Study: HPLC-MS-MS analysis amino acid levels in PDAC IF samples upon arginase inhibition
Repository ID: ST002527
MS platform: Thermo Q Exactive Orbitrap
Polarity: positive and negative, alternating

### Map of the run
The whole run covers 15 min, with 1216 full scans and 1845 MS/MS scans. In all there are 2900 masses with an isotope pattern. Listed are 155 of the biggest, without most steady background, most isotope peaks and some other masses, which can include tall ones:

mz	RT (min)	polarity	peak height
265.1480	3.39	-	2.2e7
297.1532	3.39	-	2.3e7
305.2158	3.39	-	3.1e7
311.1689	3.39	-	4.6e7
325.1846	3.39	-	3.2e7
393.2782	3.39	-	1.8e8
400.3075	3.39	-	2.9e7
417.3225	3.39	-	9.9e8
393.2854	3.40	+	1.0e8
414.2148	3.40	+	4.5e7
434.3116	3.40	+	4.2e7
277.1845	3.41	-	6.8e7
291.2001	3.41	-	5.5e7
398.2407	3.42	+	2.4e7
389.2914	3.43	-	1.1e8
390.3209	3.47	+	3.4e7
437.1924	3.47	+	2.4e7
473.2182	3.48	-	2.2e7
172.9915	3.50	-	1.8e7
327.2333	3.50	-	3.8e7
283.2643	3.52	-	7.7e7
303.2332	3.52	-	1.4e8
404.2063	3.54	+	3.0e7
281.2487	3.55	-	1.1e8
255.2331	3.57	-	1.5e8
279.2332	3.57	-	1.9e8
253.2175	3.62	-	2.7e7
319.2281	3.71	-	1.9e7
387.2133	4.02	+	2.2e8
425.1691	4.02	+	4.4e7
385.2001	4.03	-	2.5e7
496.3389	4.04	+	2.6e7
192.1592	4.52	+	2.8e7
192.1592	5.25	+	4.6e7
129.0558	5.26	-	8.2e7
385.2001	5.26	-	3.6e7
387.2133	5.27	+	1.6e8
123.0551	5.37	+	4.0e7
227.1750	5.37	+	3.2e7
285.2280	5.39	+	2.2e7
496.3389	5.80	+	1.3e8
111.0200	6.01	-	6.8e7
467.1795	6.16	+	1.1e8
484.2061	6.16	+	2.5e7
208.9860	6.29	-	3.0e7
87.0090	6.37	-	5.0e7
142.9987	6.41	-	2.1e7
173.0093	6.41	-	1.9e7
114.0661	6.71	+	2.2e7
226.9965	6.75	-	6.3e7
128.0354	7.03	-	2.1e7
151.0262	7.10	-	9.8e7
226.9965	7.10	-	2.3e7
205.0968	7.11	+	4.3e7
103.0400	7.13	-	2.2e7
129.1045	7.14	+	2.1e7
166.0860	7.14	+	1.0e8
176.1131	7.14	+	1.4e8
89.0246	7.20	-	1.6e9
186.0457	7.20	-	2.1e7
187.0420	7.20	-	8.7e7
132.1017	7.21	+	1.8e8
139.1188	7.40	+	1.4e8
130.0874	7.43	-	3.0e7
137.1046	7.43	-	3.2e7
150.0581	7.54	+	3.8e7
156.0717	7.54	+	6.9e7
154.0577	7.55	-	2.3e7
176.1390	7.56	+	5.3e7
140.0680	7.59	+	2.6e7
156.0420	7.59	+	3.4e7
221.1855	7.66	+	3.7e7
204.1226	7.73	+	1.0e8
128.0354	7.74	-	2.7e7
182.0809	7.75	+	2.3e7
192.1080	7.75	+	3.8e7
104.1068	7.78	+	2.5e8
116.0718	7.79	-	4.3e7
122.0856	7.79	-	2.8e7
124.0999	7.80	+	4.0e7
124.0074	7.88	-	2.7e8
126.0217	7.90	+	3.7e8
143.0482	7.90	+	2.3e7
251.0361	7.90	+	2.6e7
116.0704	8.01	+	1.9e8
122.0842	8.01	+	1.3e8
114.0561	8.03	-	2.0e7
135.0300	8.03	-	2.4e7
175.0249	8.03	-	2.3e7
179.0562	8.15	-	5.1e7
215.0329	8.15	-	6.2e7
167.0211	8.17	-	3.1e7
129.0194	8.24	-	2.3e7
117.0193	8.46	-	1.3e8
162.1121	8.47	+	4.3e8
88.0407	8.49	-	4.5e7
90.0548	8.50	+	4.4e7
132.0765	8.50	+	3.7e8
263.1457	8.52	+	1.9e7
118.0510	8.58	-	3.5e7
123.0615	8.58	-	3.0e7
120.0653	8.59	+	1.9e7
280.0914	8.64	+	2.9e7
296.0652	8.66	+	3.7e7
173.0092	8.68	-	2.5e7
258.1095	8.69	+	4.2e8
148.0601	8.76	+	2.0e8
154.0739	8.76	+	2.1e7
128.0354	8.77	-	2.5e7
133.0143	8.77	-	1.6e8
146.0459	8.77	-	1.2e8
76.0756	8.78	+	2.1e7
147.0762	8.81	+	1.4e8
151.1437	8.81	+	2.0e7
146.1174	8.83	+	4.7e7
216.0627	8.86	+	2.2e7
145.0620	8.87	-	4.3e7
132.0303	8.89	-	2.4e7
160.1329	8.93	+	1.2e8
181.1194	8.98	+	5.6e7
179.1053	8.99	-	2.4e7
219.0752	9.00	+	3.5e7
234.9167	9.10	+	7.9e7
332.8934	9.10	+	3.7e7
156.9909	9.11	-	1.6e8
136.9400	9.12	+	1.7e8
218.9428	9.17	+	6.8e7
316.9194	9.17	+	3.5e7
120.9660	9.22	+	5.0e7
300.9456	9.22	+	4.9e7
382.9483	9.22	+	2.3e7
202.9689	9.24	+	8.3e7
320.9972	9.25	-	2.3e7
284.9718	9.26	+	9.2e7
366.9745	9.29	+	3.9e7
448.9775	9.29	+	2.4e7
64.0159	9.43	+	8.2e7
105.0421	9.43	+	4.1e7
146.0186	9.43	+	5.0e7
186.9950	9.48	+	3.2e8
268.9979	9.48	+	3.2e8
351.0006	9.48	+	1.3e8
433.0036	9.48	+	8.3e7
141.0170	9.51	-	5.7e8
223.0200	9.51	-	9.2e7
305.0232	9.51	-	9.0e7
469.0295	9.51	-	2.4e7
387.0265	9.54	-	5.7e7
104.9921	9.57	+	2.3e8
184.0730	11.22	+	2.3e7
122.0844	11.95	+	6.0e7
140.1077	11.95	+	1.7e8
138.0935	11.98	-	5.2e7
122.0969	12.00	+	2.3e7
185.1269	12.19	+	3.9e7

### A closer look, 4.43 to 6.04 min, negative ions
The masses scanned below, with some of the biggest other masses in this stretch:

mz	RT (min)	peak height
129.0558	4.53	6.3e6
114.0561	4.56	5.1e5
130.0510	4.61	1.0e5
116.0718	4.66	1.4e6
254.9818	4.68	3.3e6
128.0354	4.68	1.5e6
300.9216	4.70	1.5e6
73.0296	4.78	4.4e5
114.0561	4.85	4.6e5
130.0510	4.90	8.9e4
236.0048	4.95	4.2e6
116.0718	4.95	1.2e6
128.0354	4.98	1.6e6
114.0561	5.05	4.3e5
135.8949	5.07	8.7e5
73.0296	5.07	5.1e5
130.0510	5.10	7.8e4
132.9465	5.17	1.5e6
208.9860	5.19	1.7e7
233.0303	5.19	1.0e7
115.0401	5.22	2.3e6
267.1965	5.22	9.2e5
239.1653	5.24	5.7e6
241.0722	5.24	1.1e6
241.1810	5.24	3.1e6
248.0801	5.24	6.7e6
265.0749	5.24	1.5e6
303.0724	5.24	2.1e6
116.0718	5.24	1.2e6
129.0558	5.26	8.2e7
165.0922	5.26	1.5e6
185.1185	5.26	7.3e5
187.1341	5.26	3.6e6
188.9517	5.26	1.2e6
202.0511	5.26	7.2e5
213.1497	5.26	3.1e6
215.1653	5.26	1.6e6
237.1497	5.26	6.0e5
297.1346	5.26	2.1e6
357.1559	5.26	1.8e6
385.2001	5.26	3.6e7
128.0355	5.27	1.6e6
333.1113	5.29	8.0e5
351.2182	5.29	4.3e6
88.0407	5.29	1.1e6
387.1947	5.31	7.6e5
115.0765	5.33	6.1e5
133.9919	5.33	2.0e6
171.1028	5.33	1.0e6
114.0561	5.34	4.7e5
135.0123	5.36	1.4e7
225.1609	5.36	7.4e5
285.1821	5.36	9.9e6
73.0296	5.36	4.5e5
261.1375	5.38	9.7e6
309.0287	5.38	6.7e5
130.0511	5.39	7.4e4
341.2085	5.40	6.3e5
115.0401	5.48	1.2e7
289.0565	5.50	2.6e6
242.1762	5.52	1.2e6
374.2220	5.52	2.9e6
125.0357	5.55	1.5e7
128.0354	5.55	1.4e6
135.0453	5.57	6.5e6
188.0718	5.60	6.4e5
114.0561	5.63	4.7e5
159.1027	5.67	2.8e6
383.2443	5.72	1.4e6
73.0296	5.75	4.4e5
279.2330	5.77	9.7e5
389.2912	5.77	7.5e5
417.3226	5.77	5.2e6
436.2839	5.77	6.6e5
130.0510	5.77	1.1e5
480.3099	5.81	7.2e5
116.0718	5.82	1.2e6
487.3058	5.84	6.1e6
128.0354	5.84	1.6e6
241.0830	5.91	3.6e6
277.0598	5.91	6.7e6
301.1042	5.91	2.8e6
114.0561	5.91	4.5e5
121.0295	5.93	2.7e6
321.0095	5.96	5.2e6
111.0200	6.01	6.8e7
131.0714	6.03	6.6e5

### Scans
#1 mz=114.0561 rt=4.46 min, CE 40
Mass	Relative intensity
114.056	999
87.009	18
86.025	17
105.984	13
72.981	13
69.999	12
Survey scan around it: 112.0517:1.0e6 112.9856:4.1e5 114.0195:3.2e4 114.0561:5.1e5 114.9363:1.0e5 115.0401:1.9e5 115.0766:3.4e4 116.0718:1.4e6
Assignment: Composition C5H8NO2-; not identified further. A better scan would help confirm this.

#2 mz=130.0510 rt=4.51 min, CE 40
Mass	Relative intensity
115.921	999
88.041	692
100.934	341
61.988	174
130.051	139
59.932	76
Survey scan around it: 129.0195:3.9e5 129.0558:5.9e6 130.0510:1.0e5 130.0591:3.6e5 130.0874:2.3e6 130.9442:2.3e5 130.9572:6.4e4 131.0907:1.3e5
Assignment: Ion formula probably C5H8NO3-. The spectrum may be mixed.

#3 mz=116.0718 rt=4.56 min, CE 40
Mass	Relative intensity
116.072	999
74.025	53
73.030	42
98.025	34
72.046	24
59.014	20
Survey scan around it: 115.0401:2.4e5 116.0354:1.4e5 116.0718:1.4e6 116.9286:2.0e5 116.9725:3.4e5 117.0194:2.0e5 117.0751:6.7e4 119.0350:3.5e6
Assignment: Composition C5H10NO2-; not identified further. Class: Carboxylic acids and derivatives.
Peak assignments:
- 116.072 C5H10NO2- precursor
- 74.025 C2H4NO2- loss of C3H6
- 73.030 C3H5O2- loss of C2H5N
- 72.046 C3H6NO- loss of C2H4O
- 59.014 C2H3O2- loss of C3H7N

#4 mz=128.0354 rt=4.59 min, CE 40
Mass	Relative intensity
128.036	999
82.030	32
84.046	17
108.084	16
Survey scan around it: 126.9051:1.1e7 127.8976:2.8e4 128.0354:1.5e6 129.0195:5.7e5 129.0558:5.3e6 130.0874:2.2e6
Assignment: Composition C5H6NO3-; not identified further.
Peak assignments:
- 128.036 C5H6NO3- precursor
- 84.046 C4H6NO- loss of CO2
- 82.030 C4H4NO- loss of CH2O2

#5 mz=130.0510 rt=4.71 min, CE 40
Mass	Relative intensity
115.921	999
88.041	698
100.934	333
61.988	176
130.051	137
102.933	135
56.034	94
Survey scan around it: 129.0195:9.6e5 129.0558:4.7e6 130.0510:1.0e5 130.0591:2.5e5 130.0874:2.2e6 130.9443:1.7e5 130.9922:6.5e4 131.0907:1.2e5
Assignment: Ion formula probably C5H8NO3-. The spectrum may be mixed.

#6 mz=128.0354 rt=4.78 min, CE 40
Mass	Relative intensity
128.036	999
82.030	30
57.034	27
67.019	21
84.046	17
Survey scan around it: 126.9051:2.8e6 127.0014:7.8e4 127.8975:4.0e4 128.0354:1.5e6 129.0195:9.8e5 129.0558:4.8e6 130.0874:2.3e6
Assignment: Composition C5H6NO3-; not identified further. Class: Carboxylic acids and derivatives.
Peak assignments:
- 128.036 C5H6NO3- precursor
- 84.046 C4H6NO- loss of CO2
- 82.030 C4H4NO- loss of CH2O2
- 67.019 C4H3O- loss of CH3NO2
- 57.034 C3H5O- loss of C2HNO2

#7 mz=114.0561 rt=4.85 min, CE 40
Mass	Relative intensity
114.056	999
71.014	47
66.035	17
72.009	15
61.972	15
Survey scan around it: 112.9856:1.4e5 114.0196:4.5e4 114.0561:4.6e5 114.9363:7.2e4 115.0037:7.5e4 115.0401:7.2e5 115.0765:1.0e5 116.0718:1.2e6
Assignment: Likely formula C5H9NO2 ([M-H]-, ion C5H8NO2-). Class: Carboxylic acids and derivatives.
Peak assignments:
- 114.056 C5H8NO2- precursor
- 72.009 C2H2NO2- loss of C3H6
- 71.014 C3H3O2- loss of C2H5N
- 66.035 C4H4N- loss of CH4O2
Structure candidates for C5H9NO2 [M-H]-, most likely first:
- 0.05 4-methylazetidine-2-carboxylic acid, CC1CC(C(=O)O)N1
- 0.05 Allylglycine, C=CCC(N)C(=O)O
- 0.05 Proline, O=C(O)C1CCCN1
- 0.85 not listed

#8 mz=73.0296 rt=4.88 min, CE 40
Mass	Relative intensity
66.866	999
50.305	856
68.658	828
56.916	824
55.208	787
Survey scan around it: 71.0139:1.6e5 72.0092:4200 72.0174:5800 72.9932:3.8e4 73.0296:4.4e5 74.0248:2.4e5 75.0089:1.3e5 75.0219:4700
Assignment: Ion formula probably C3H5O2-. May be an in-source fragment. Much of the strong signal is not assigned to this ion.

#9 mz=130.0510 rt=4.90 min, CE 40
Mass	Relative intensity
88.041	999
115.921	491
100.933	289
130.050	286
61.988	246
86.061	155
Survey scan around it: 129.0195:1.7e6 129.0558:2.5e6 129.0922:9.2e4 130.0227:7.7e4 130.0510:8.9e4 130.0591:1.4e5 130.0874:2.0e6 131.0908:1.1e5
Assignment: Ion formula probably C5H8NO3-. Class: Carboxylic acids and derivatives. The spectrum may be mixed.
Peak assignments:
- 130.050 C5H8NO3- precursor
- 88.041 C3H6NO2- loss of C2H2O
- 86.061 C4H8NO- loss of CO2

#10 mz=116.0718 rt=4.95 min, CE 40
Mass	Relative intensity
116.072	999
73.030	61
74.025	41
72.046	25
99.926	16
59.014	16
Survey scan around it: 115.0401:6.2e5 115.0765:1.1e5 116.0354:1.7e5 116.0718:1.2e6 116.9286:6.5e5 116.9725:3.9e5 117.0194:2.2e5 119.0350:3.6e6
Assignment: Composition C5H10NO2-; not identified further. Class: Carboxylic acids and derivatives.
Peak assignments:
- 116.072 C5H10NO2- precursor
- 74.025 C2H4NO2- loss of C3H6
- 73.030 C3H5O2- loss of C2H5N
- 72.046 C3H6NO- loss of C2H4O
- 59.014 C2H3O2- loss of C3H7N

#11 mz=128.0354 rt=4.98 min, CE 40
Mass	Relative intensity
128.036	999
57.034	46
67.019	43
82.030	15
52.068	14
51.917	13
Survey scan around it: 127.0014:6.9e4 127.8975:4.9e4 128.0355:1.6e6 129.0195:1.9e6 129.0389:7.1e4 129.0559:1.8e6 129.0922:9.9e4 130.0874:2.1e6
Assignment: Composition C5H6NO3-; not identified further.
Peak assignments:
- 128.036 C5H6NO3- precursor
- 82.030 C4H4NO- loss of CH2O2
- 67.019 C4H3O- loss of CH3NO2
- 57.034 C3H5O- loss of C2HNO2

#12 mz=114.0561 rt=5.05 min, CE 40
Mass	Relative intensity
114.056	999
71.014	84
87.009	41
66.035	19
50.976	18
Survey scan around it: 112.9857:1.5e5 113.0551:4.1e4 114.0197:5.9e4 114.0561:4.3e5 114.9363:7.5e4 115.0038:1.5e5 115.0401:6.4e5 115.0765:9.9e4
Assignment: Likely formula C5H9NO2 ([M-H]-, ion C5H8NO2-).
Peak assignments:
- 114.056 C5H8NO2- precursor
- 71.014 C3H3O2- loss of C2H5N
- 66.035 C4H4N- loss of CH4O2
Structure candidates for C5H9NO2 [M-H]-, most likely first:
- 0.12 3-aminocyclobutane-1-carboxylic acid, NC1CC(C(=O)O)C1
- 0.08 4-methylazetidine-2-carboxylic acid, CC1CC(C(=O)O)N1
- 0.06 Proline, O=C(O)C1CCCN1
- 0.04 1-methylazetidine-2-carboxylic acid, CN1CCC1C(=O)O
- 0.70 not listed

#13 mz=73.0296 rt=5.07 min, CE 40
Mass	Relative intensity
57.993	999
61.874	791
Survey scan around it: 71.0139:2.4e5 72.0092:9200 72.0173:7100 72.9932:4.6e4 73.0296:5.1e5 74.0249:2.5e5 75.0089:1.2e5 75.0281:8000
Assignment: Ion formula probably C3H5O2-. May be an in-source fragment. Much of the strong signal is not assigned to this ion.

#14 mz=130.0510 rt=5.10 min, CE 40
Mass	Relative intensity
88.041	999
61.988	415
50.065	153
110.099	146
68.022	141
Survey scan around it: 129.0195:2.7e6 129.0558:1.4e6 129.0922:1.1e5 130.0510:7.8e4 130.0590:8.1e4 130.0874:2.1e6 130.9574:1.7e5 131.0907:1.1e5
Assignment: Ion formula probably C5H8NO3-. The spectrum may be mixed.
Peak assignments:
- 88.041 C3H6NO2- loss of C2H2O

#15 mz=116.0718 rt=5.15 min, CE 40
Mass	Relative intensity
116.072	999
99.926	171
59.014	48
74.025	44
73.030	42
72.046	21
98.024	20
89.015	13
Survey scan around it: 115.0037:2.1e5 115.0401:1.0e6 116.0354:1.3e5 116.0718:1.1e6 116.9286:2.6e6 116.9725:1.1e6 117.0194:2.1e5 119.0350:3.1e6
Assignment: Composition C5H10NO2-; not identified further.

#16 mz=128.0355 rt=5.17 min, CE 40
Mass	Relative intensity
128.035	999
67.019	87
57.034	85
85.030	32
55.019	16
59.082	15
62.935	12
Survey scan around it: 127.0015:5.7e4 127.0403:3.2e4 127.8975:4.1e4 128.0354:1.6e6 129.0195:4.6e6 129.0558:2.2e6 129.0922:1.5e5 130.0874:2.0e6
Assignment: Composition C5H6NO3-; not identified further.
Peak assignments:
- 128.035 C5H6NO3- precursor
- 85.030 C4H5O2- loss of HNCO
- 67.019 C4H3O- loss of CH3NO2
- 57.034 C3H5O- loss of C2HNO2
- 55.019 C3H3O- loss of C2H3NO2

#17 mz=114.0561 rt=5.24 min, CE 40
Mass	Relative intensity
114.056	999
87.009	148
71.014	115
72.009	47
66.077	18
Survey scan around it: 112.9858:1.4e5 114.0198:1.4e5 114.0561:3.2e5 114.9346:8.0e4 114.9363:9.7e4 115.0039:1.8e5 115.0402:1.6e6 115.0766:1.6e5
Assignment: Ion formula probably C5H8NO2-.

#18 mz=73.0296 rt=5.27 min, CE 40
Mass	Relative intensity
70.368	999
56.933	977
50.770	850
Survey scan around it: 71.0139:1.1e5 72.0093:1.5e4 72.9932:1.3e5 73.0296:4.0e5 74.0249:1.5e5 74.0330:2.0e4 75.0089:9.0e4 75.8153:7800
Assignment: Ion formula probably C3H5O2-. May be an in-source fragment. Much of the strong signal is not assigned to this ion.

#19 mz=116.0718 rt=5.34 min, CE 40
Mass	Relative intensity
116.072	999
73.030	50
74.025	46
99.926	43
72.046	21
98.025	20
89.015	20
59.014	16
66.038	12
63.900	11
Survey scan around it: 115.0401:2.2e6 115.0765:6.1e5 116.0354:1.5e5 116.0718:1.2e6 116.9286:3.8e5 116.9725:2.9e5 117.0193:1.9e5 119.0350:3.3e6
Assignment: Composition C5H10NO2-; not identified further. Class: Carboxylic acids and derivatives.
Peak assignments:
- 116.072 C5H10NO2- precursor
- 74.025 C2H4NO2- loss of C3H6
- 73.030 C3H5O2- loss of C2H5N
- 72.046 C3H6NO- loss of C2H4O
- 59.014 C2H3O2- loss of C3H7N

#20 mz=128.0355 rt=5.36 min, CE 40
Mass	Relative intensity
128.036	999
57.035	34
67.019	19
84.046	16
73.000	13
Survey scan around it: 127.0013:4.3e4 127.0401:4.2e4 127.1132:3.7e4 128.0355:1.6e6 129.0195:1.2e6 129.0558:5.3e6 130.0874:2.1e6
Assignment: Composition C5H6NO3-; not identified further.
Peak assignments:
- 128.036 C5H6NO3- precursor
- 84.046 C4H6NO- loss of CO2
- 67.019 C4H3O- loss of CH3NO2
- 57.035 C3H5O- loss of C2HNO2

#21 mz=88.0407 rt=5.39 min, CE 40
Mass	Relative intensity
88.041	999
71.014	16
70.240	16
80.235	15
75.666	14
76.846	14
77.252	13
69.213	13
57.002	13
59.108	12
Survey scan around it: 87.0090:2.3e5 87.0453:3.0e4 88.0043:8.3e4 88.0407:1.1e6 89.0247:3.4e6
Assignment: Ion formula probably C3H6NO2-.

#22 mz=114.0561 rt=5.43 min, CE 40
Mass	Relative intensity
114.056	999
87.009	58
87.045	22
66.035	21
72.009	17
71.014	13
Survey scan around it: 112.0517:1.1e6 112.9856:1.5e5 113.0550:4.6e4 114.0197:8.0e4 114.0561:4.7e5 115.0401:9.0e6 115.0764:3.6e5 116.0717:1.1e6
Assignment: Likely formula C5H9NO2 ([M-H]-, ion C5H8NO2-).
Peak assignments:
- 114.056 C5H8NO2- precursor
- 87.045 C4H7O2- loss of HCN
- 72.009 C2H2NO2- loss of C3H6
- 71.014 C3H3O2- loss of C2H5N
- 66.035 C4H4N- loss of CH4O2
Structure candidates for C5H9NO2 [M-H]-, most likely first:
- 0.13 4-methylazetidine-2-carboxylic acid, CC1CC(C(=O)O)N1
- 0.07 Proline, O=C(O)C1CCCN1
- 0.03 2-oxopentanamide, CCCC(=O)C(N)=O
- 0.03 1-hydroxyiminopentan-2-one, CCCC(=O)C=NO
- 0.03 1-hydroxyimino-3-methylbutan-2-one, CC(C)C(=O)C=NO
- 0.71 not listed

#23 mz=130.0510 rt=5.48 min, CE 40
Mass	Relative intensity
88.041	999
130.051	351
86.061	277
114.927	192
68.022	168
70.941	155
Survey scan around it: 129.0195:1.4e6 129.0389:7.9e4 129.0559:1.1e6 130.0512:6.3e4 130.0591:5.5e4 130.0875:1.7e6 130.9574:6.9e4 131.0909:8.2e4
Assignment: Ion formula probably C5H8NO3-. The spectrum may be mixed.
Peak assignments:
- 130.051 C5H8NO3- precursor
- 88.041 C3H6NO2- loss of C2H2O
- 86.061 C4H8NO- loss of CO2

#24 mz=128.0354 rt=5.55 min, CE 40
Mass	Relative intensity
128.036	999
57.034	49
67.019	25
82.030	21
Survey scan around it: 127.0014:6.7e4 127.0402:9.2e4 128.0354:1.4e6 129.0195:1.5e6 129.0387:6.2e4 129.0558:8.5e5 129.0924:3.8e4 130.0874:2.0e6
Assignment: Composition C5H6NO3-; not identified further.
Peak assignments:
- 128.036 C5H6NO3- precursor
- 82.030 C4H4NO- loss of CH2O2
- 67.019 C4H3O- loss of CH3NO2
- 57.034 C3H5O- loss of C2HNO2

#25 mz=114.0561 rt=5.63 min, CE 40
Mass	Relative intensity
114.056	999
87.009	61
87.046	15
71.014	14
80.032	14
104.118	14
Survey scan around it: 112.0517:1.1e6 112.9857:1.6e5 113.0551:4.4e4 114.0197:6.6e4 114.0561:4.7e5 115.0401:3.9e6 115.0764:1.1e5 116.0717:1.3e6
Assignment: Composition C5H8NO2-; not identified further. A better scan would help confirm this.

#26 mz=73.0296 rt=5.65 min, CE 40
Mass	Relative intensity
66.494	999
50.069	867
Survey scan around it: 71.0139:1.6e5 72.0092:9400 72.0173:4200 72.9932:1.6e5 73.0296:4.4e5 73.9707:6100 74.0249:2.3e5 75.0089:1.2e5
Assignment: Composition C3H5O2-; not identified further. May be an in-source fragment. Much of the strong signal is not assigned to this ion.

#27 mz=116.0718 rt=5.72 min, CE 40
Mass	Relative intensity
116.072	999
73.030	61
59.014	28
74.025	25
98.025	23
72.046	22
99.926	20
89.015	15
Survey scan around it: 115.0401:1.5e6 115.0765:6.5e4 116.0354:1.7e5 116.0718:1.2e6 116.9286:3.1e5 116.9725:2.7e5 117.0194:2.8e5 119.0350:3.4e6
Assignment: Composition C5H10NO2-; not identified further. Class: Carboxylic acids and derivatives.
Peak assignments:
- 116.072 C5H10NO2- precursor
- 74.025 C2H4NO2- loss of C3H6
- 73.030 C3H5O2- loss of C2H5N
- 72.046 C3H6NO- loss of C2H4O
- 59.014 C2H3O2- loss of C3H7N

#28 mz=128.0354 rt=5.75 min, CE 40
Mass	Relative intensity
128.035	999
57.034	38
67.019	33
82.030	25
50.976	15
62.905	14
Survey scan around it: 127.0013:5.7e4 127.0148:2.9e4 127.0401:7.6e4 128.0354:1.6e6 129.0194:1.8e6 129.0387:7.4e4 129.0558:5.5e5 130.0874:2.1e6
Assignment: Composition C5H6NO3-; not identified further.
Peak assignments:
- 128.035 C5H6NO3- precursor
- 82.030 C4H4NO- loss of CH2O2
- 67.019 C4H3O- loss of CH3NO2
- 57.034 C3H5O- loss of C2HNO2

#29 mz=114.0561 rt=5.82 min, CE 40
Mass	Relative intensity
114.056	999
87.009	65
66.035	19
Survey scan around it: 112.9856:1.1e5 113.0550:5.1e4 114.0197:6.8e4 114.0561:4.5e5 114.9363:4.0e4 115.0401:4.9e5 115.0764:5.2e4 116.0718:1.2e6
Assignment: Ion formula probably C5H8NO2-.

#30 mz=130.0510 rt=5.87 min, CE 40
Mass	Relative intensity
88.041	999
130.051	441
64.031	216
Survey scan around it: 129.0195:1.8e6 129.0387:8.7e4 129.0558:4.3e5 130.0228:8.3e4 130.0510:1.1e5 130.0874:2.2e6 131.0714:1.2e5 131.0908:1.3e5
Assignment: Composition C5H8NO3-; not identified further. A better scan would help confirm this. The spectrum may be mixed.
Peak assignments:
- 130.051 C5H8NO3- precursor
- 88.041 C3H6NO2- loss of C2H2O

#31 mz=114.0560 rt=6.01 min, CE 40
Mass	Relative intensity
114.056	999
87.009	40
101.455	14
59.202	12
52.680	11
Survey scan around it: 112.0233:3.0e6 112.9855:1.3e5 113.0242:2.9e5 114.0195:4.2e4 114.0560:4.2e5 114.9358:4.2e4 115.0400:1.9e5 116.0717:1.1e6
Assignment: Composition C5H8NO2-; not identified further. A better scan would help confirm this.

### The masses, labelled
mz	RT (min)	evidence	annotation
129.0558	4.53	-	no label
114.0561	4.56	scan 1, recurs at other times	probably C5H8NO2- (perhaps background, or a peak's tail)
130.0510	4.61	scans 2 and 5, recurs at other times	tentatively C5H8NO3- (the spectrum may be mixed) (perhaps background, or a peak's tail)
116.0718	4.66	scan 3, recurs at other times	C5H10NO2- (perhaps background, or a peak's tail)
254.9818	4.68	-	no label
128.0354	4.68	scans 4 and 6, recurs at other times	C5H6NO3- (perhaps background, or a peak's tail)
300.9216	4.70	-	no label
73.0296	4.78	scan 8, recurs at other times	tentatively C3H5O2- (the spectrum may be mixed) (perhaps background, or a peak's tail)
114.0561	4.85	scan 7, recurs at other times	probably C5H9NO2 [M-H]- (perhaps background, or a peak's tail)
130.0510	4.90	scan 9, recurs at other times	tentatively C5H8NO3- (the spectrum may be mixed) (perhaps background, or a peak's tail)
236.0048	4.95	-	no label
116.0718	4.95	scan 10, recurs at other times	C5H10NO2- (perhaps background, or a peak's tail)
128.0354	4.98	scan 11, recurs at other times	C5H6NO3- (perhaps background, or a peak's tail)
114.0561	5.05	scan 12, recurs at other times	probably C5H9NO2 [M-H]- (perhaps background, or a peak's tail)
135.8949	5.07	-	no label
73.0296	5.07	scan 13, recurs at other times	tentatively C3H5O2- (the spectrum may be mixed) (perhaps background, or a peak's tail)
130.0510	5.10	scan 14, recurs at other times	tentatively C5H8NO3- (the spectrum may be mixed) (perhaps background, or a peak's tail)
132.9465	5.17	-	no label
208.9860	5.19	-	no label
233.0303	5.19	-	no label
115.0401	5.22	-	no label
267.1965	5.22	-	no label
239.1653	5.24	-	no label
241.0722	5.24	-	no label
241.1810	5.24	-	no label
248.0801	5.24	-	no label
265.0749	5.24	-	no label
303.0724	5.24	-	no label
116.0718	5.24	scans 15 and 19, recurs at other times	probably C5H10NO2- (perhaps background, or a peak's tail)
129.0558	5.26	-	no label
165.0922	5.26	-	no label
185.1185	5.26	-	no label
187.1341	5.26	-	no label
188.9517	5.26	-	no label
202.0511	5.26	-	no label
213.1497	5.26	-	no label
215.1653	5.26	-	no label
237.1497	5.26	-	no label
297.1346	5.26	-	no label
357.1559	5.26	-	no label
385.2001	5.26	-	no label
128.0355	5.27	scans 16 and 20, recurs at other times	C5H6NO3- (perhaps background, or a peak's tail)
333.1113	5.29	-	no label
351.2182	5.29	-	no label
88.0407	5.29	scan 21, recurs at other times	tentatively C3H6NO2- (perhaps background, or a peak's tail)
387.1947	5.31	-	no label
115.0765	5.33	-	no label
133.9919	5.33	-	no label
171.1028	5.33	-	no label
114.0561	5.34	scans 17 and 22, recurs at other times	probably C5H9NO2 [M-H]- (perhaps background, or a peak's tail)
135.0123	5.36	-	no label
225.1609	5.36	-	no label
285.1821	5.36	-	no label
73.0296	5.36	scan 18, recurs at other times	tentatively C3H5O2- (the spectrum may be mixed) (perhaps background, or a peak's tail)
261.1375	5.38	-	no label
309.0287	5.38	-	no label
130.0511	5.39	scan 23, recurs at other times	tentatively C5H8NO3- (the spectrum may be mixed) (perhaps background, or a peak's tail)
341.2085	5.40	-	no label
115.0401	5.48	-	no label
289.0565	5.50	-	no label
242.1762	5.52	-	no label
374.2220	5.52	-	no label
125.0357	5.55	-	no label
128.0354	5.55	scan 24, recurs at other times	C5H6NO3- (perhaps background, or a peak's tail)
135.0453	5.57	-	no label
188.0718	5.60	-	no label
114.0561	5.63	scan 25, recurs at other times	probably C5H8NO2- (perhaps background, or a peak's tail)
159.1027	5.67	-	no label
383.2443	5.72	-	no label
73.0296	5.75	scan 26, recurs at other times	probably C3H5O2- (the spectrum may be mixed) (perhaps background, or a peak's tail)
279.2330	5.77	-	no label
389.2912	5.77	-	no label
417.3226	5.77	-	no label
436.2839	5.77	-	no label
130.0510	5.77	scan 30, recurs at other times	probably C5H8NO3- (the spectrum may be mixed) (perhaps background, or a peak's tail)
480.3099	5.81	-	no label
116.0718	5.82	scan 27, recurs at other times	C5H10NO2- (perhaps background, or a peak's tail)
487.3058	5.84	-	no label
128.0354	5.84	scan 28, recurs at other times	C5H6NO3- (perhaps background, or a peak's tail)
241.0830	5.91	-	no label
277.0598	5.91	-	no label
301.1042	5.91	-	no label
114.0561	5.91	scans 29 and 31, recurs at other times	tentatively C5H8NO2- (perhaps background, or a peak's tail)
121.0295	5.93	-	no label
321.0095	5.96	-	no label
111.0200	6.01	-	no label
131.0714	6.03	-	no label